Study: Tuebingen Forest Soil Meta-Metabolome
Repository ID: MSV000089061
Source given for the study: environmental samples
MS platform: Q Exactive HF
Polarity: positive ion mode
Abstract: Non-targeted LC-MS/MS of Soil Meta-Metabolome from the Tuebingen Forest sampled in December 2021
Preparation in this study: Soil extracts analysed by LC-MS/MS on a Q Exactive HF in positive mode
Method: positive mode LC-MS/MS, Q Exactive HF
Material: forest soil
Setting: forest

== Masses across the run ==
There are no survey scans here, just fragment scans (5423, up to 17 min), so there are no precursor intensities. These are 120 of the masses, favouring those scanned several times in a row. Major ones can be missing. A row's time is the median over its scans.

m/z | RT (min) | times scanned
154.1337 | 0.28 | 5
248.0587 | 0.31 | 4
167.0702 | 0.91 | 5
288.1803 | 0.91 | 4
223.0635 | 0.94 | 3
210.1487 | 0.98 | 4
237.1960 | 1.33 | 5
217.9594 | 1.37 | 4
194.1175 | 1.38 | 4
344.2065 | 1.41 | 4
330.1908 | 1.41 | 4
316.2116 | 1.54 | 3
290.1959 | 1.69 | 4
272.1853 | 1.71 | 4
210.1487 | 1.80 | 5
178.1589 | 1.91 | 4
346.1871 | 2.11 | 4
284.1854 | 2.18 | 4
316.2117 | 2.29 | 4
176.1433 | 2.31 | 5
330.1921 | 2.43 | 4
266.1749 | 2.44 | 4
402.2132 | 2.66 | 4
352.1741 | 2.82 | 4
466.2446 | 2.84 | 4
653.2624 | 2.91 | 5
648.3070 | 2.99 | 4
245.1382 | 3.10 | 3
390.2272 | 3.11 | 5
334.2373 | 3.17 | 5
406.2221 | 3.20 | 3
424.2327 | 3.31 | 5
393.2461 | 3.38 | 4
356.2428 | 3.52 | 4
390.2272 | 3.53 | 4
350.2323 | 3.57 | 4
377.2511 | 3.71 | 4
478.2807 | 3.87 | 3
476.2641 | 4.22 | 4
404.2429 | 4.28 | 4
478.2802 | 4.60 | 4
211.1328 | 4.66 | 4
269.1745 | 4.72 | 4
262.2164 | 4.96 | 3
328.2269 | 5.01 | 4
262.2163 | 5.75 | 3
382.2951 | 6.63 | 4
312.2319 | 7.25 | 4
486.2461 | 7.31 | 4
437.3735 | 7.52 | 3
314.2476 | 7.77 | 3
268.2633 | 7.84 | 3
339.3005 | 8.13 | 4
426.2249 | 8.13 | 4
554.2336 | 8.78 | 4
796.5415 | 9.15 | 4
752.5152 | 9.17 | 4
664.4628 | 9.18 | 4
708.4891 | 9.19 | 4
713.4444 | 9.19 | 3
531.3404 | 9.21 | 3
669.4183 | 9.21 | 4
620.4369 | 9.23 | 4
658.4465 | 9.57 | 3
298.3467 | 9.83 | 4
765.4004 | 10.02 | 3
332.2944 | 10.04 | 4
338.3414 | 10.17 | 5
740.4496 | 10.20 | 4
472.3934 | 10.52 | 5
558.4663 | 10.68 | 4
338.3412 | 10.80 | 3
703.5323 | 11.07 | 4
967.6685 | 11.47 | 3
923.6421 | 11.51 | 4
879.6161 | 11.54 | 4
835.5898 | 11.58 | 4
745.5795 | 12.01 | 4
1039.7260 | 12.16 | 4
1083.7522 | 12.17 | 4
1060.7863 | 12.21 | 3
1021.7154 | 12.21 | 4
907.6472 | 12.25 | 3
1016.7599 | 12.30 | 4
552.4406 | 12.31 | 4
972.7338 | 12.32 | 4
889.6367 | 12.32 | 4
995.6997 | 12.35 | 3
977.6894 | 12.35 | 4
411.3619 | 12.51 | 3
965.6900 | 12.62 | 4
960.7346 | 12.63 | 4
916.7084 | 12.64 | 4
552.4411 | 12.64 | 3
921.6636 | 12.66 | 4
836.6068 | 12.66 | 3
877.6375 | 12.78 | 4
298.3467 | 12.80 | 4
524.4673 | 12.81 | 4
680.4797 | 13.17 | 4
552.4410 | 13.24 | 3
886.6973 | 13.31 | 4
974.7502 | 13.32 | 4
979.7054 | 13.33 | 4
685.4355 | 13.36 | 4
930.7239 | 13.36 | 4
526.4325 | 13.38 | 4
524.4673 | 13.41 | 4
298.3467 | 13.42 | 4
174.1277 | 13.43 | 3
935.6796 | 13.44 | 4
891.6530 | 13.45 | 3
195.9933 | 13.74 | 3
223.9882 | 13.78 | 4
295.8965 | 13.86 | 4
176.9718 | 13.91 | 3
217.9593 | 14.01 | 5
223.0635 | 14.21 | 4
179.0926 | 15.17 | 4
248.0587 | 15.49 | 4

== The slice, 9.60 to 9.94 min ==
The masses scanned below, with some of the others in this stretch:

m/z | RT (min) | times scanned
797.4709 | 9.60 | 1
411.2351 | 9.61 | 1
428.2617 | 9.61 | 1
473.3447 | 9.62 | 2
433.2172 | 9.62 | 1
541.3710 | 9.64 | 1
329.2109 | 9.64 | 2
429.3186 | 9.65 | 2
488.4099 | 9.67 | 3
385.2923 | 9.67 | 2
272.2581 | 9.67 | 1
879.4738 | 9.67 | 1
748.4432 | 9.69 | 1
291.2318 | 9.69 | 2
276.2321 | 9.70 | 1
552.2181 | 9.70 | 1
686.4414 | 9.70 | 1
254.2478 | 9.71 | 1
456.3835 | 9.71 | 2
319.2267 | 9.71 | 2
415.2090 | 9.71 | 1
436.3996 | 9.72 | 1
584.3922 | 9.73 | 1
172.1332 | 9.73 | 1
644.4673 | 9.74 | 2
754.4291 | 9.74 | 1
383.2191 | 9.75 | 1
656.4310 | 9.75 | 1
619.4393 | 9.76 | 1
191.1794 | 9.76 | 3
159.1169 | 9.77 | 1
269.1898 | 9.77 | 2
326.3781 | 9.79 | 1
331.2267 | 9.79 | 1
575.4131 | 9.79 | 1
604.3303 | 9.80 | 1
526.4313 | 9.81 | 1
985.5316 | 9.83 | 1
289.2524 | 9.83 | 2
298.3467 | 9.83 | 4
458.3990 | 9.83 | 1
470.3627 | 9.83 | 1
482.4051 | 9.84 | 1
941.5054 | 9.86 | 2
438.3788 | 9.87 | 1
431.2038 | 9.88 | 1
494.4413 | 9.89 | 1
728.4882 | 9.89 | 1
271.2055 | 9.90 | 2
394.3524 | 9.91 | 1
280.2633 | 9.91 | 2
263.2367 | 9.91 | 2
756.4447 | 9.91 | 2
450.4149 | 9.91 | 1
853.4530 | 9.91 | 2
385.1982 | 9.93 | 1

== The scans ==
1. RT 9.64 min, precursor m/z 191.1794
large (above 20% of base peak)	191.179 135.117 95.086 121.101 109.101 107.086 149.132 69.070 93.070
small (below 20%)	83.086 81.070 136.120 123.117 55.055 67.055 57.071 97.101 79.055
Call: Ion formula C14H23+; adduct and structure open.
Assigned peaks: 55.055 = C4H7+; 57.071 = C4H9+; 67.055 = C5H7+; 69.070 = C5H9+; 79.055 = C6H7+; 81.070 = C6H9+; 83.086 = C6H11+; 93.070 = C7H9+ loss of C7H14; 95.086 = C7H11+ loss of C7H12; 97.101 = C7H13+ loss of C7H10; 107.086 = C8H11+ loss of C6H12; 109.101 = C8H13+ loss of C6H10; 149.132 = C11H17+ loss of C3H6; 191.179 = C14H23+ precursor

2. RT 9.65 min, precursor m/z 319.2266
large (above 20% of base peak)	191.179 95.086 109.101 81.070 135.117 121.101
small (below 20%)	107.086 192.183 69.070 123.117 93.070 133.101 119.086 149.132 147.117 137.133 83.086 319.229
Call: C20H31O3+; most likely C20H30O3 as [M+H]+. No structure assigned.
Possible structures for C20H30O3 [M+H]+ (probability): 0.29 CC1(C)CCCC2(C)C1CCC1(C)OC(C(C=O)=CC=O)CC12; 0.06 CC1=CC(=O)OC12CC1C(C)(CCC3C(C)(C)CCCC31C)O2; 0.04 Zerumin A, C=C1CCC2C(C)(C)CCCC2(C)C1CC=C(C=O)CC(=O)O; 0.04 Coronarin D, C=C1CCC2C(C)(C)CCCC2(C)C1CC=C1CC(O)OC1=O; 0.57 something else
Assigned peaks: 69.070 = C5H9+; 81.070 = C6H9+; 83.086 = C6H11+; 93.070 = C7H9+; 95.086 = C7H11+; 107.086 = C8H11+; 109.101 = C8H13+; 119.086 = C9H11+; 137.133 = C10H17+; 149.132 = C11H17+; 191.179 = C14H23+; 319.229 = C20H31O3+ precursor

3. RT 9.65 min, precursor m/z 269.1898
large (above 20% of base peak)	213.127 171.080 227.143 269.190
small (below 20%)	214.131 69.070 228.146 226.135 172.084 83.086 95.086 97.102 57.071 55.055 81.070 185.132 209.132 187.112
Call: Ion formula C19H25O+; adduct and structure open. May be an in-source fragment.
Assigned peaks: 57.071 = C4H9+; 69.070 = C5H9+; 83.086 = C6H11+; 95.086 = C7H11+; 97.102 = C7H13+; 171.080 = C12H11O+ loss of C7H14; 213.127 = C15H17O+ loss of C4H8; 227.143 = C16H19O+ loss of C3H6; 269.190 = C19H25O+ precursor

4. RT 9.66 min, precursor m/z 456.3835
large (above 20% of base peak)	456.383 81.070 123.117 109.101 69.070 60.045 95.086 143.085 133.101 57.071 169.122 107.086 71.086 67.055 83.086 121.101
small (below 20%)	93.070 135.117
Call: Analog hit: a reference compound | CC(C)CCCC(C)C1CCC2C3CC=C4CC(NC(C)(C)C(=O)O)CCC4(C)C3CCC12C | [M+H]+ | delta -16.0313 | -CH4. So [M+H]+ of C30H49NO2. Treat the relationship as a lead only.
Assigned peaks: 57.071 = C4H9+; 60.045 = C2H6NO+; 67.055 = C5H7+; 69.070 = C5H9+; 71.086 = C5H11+; 81.070 = C6H9+; 83.086 = C6H11+; 93.070 = C7H9+; 95.086 = C7H11+; 107.086 = C8H11+; 109.101 = C8H13+; 143.085 = C11H11+; 456.383 = C30H50NO2+ precursor

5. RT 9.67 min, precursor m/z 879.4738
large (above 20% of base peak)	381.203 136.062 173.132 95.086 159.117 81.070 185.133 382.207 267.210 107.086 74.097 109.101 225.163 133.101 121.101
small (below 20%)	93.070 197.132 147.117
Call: By mass alone: 109.101 C8H13+, 107.086 C8H11+, 95.086 C7H11+, 93.070 C7H9+, 81.070 C6H9+, 74.097 C4H12N+.

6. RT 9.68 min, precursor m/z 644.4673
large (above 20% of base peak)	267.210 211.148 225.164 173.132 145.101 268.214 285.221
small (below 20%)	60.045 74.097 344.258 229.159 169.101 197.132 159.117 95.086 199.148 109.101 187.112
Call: Best ion formula, uncertain: C42H62NO4+.
Assigned peaks: 95.086 = C7H11+; 109.101 = C8H13+; 169.101 = C13H13+; 187.112 = C13H15O+; 197.132 = C15H17+; 199.148 = C15H19+; 211.148 = C16H19+; 225.164 = C17H21+; 229.159 = C16H21O+; 267.210 = C20H27+; 285.221 = C20H29O+; 344.258 = C22H34NO2+

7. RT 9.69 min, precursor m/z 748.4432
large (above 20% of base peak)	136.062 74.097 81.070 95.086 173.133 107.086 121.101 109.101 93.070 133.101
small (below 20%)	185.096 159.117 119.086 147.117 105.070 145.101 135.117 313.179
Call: By mass alone: 119.086 C9H11+, 109.101 C8H13+, 107.086 C8H11+, 105.070 C8H9+, 95.086 C7H11+, 93.070 C7H9+, 81.070 C6H9+.

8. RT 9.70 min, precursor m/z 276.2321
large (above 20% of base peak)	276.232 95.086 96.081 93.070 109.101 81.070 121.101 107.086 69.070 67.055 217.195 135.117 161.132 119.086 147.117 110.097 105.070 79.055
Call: Best ion formula, uncertain: C18H30NO+.
Assigned peaks: 67.055 = C5H7+; 69.070 = C5H9+; 79.055 = C6H7+; 81.070 = C6H9+; 93.070 = C7H9+; 95.086 = C7H11+; 96.081 = C6H10N+; 105.070 = C8H9+; 107.086 = C8H11+; 109.101 = C8H13+; 110.097 = C7H12N+; 119.086 = C9H11+; 161.132 = C12H17+; 217.195 = C16H25+ loss of C2H5NO; 276.232 = C18H30NO+ precursor

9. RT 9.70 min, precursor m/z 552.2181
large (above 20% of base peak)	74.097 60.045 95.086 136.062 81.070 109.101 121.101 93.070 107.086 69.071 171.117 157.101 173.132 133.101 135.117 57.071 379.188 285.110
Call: By mass alone: 109.101 C8H13+, 107.086 C8H11+, 95.086 C7H11+, 93.070 C7H9+, 81.070 C6H9+.

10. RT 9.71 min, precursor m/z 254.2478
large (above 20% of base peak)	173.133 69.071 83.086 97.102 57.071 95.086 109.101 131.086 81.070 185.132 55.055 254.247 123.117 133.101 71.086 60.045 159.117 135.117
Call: Ion formula C16H32NO+; adduct and structure open.
Assigned peaks: 55.055 = C4H7+; 57.071 = C4H9+; 60.045 = C2H6NO+; 69.071 = C5H9+; 71.086 = C5H11+; 81.070 = C6H9+; 83.086 = C6H11+; 95.086 = C7H11+; 97.102 = C7H13+; 109.101 = C8H13+; 254.247 = C16H32NO+ precursor

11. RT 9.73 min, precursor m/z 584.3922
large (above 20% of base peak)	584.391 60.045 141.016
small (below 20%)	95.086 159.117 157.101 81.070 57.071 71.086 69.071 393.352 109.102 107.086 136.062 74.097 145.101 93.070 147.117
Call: By mass alone: 109.102 C8H13+, 107.086 C8H11+, 95.086 C7H11+, 93.070 C7H9+, 81.070 C6H9+.

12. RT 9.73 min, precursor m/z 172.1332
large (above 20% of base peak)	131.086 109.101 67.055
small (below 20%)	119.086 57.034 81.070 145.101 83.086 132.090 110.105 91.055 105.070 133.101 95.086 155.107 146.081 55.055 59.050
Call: Ion formula C9H18NO2+; adduct and structure open.
Assigned peaks: 55.055 = C4H7+; 57.034 = C3H5O+; 59.050 = C3H7O+; 67.055 = C5H7+; 81.070 = C6H9+ loss of C3H9NO2; 83.086 = C6H11+ loss of C3H7NO2; 91.055 = C7H7+; 95.086 = C7H11+ loss of C2H7NO2; 105.070 = C8H9+; 109.101 = C8H13+ loss of CH5NO2; 119.086 = C9H11+ loss of 2 H2O + NH3; 155.107 = C9H15O2+ loss of NH3

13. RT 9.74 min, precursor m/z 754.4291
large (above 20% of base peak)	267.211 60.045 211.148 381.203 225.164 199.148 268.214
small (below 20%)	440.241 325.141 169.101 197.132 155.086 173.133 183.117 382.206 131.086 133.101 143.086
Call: By mass alone: 169.101 C13H13+, 155.086 C12H11+, 143.086 C11H11+.

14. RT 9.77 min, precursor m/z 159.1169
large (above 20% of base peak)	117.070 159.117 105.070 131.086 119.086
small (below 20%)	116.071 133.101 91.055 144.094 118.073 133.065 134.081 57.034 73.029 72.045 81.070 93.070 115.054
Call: Ion formula C12H15+; adduct and structure open.
Assigned peaks: 91.055 = C7H7+ loss of C5H8; 105.070 = C8H9+ loss of C4H6; 117.070 = C9H9+ loss of C3H6; 119.086 = C9H11+ loss of C3H4; 144.094 = C11H12+•

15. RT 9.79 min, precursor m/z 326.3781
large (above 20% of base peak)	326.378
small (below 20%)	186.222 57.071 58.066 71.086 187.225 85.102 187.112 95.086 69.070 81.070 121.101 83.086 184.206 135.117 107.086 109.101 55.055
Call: Didecyl-dimethylammonium, CCCCCCCCCC[N+](C)(C)CCCCCCCCCC or a close isomer (C22H48N, [M]+). Class: Organonitrogen compounds.
Assigned peaks: 55.055 = C4H7+; 57.071 = C4H9+; 58.066 = C3H8N+; 69.070 = C5H9+; 71.086 = C5H11+; 83.086 = C6H11+; 85.102 = C6H13+; 184.206 = C12H26N+; 186.222 = C12H28N+; 326.378 = C22H48N+ precursor

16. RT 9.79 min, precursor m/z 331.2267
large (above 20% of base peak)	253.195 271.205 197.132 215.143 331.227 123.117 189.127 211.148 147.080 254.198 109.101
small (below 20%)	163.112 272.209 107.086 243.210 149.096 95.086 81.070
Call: Ion formula C21H31O3+; adduct and structure open. Class: Prenol lipids.
Assigned peaks: 81.070 = C6H9+; 95.086 = C7H11+; 107.086 = C8H11+; 109.101 = C8H13+; 147.080 = C10H11O+; 149.096 = C10H13O+; 163.112 = C11H15O+; 189.127 = C13H17O+; 197.132 = C15H17+; 211.148 = C16H19+; 215.143 = C15H19O+; 243.210 = C18H27+ loss of C3H4O3; 253.195 = C19H25+ loss of C2H6O3; 271.205 = C19H27O+ loss of C2H4O2; 331.227 = C21H31O3+ precursor

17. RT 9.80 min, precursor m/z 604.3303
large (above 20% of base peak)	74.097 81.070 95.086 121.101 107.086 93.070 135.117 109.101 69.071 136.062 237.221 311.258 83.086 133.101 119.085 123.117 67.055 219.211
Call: By mass alone: 119.085 C9H11+, 109.101 C8H13+, 107.086 C8H11+, 95.086 C7H11+, 93.070 C7H9+, 83.086 C6H11+, 81.070 C6H9+, 74.097 C4H12N+.

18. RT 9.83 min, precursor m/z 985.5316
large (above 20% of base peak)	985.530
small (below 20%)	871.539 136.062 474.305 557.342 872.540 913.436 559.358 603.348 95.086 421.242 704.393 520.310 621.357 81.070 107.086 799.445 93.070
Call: By mass alone: 107.086 C8H11+, 95.086 C7H11+, 93.070 C7H9+, 81.070 C6H9+.

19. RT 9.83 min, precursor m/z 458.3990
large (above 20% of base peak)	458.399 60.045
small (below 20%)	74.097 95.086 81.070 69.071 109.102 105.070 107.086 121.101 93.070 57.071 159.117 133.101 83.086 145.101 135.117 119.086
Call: Ion formula C30H52NO2+; adduct and structure open. Class: Steroids and steroid derivatives.
Assigned peaks: 57.071 = C4H9+; 60.045 = C2H6NO+; 69.071 = C5H9+; 74.097 = C4H12N+; 81.070 = C6H9+; 83.086 = C6H11+; 93.070 = C7H9+; 95.086 = C7H11+; 105.070 = C8H9+; 107.086 = C8H11+; 109.102 = C8H13+; 119.086 = C9H11+; 458.399 = C30H52NO2+ precursor

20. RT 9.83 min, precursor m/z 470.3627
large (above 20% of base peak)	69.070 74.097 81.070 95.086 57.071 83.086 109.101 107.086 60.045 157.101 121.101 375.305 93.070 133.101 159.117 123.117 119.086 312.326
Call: Ion formula C30H48NO3+; adduct and structure open.
Assigned peaks: 57.071 = C4H9+; 60.045 = C2H6NO+; 69.070 = C5H9+; 74.097 = C4H12N+; 81.070 = C6H9+; 83.086 = C6H11+; 93.070 = C7H9+; 95.086 = C7H11+; 107.086 = C8H11+; 109.101 = C8H13+; 119.086 = C9H11+; 312.326 = C20H42NO+; 375.305 = C28H39+

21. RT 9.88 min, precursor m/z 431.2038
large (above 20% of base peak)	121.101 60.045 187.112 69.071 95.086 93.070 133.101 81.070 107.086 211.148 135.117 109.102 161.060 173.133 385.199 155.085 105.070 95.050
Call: Mass differences fit CH2O2 to 385.199. By mass alone: 155.085 C12H11+, 109.102 C8H13+, 107.086 C8H11+, 105.070 C8H9+, 95.086 C7H11+, 95.050 C6H7O+, 93.070 C7H9+, 81.070 C6H9+.

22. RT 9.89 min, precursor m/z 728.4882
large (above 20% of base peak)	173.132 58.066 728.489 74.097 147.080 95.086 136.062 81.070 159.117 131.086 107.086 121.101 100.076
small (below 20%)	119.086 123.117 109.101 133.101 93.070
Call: By mass alone: 119.086 C9H11+, 109.101 C8H13+, 107.086 C8H11+, 100.076 C5H10NO+, 95.086 C7H11+, 93.070 C7H9+, 81.070 C6H9+.

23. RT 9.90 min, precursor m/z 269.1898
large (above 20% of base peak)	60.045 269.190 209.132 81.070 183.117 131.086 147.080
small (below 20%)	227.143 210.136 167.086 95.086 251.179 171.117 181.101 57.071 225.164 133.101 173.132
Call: Ion formula C19H25O+; adduct and structure open.
Assigned peaks: 57.071 = C4H9+; 81.070 = C6H9+; 95.086 = C7H11+; 147.080 = C10H11O+; 167.086 = C13H11+; 181.101 = C14H13+ loss of C5H12O; 183.117 = C14H15+ loss of C5H10O; 209.132 = C16H17+ loss of C3H8O; 225.164 = C17H21+ loss of C2H4O; 227.143 = C16H19O+ loss of C3H6; 251.179 = C19H23+ loss of H2O; 269.190 = C19H25O+ precursor

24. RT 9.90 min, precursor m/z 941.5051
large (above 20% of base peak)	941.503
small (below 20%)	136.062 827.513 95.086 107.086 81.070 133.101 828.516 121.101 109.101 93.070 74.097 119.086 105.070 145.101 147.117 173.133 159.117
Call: By mass alone: 119.086 C9H11+, 109.101 C8H13+, 107.086 C8H11+, 105.070 C8H9+, 95.086 C7H11+, 93.070 C7H9+, 81.070 C6H9+.

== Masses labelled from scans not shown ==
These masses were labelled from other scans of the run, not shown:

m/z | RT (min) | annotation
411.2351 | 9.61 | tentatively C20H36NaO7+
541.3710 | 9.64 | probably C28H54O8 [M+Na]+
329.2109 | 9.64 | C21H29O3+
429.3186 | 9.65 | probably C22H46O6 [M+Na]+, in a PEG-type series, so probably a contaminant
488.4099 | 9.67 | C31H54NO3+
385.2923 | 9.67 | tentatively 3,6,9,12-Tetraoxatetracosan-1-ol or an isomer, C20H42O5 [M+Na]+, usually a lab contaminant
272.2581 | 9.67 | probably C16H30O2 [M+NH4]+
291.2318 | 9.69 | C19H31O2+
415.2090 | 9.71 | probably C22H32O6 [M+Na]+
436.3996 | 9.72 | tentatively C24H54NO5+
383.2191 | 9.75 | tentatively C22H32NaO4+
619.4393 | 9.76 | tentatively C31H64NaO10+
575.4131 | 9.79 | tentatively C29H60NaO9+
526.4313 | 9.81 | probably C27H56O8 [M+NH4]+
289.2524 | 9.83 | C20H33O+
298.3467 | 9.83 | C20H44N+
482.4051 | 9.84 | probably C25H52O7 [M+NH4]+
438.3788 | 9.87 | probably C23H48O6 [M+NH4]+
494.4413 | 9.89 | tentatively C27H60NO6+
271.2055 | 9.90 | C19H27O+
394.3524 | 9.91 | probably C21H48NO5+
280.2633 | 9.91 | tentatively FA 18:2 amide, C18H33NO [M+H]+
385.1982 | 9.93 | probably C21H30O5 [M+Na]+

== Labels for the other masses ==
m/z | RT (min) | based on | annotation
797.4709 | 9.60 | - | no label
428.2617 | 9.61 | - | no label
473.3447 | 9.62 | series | likely a PEG-type polymer or detergent, in a series 44.026 Da apart in neutral mass
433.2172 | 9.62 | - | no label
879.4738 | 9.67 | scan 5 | no label
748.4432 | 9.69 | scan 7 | no label
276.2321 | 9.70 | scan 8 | tentatively C18H30NO+
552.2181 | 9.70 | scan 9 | no label
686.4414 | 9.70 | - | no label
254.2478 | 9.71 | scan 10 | C16H32NO+
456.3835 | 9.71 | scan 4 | probably C30H49NO2 [M+H]+
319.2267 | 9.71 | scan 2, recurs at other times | probably C20H30O3 [M+H]+ (perhaps background, or a peak's tail)
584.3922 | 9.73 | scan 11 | no label
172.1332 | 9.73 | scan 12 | C9H18NO2+
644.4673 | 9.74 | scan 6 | tentatively C42H62NO4+
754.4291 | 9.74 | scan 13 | no label
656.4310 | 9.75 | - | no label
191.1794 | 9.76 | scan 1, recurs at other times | C14H23+ (perhaps background, or a peak's tail)
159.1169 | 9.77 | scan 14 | C12H15+
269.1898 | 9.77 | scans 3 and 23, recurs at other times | C19H25O+ (perhaps background, or a peak's tail)
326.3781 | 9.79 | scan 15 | Didecyl-dimethylammonium or an isomer, C22H48N [M]+, usually a lab contaminant
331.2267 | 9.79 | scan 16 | C21H31O3+
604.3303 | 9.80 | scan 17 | no label
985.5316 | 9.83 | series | likely a PEG-type polymer or detergent, in a series 44.026 Da apart in neutral mass
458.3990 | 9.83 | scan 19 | C30H52NO2+
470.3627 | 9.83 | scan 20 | C30H48NO3+
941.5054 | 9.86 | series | likely a PEG-type polymer or detergent, in a series 44.026 Da apart in neutral mass
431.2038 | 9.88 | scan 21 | no label
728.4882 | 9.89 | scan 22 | no label
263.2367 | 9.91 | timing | probably [M+H-NH3]+ of the molecule that gives 280.2633 (tentatively FA 18:2 amide)
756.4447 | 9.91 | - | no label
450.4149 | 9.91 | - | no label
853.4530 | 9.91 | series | likely a PEG-type polymer or detergent, in a series 44.026 Da apart in neutral mass

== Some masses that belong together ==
- At 9.91 min, 2 masses probably come from one molecule, tentatively FA 18:2 amide (C18H33NO): 280.2633 [M+H]+ and 263.2367 [M+H-NH3]+.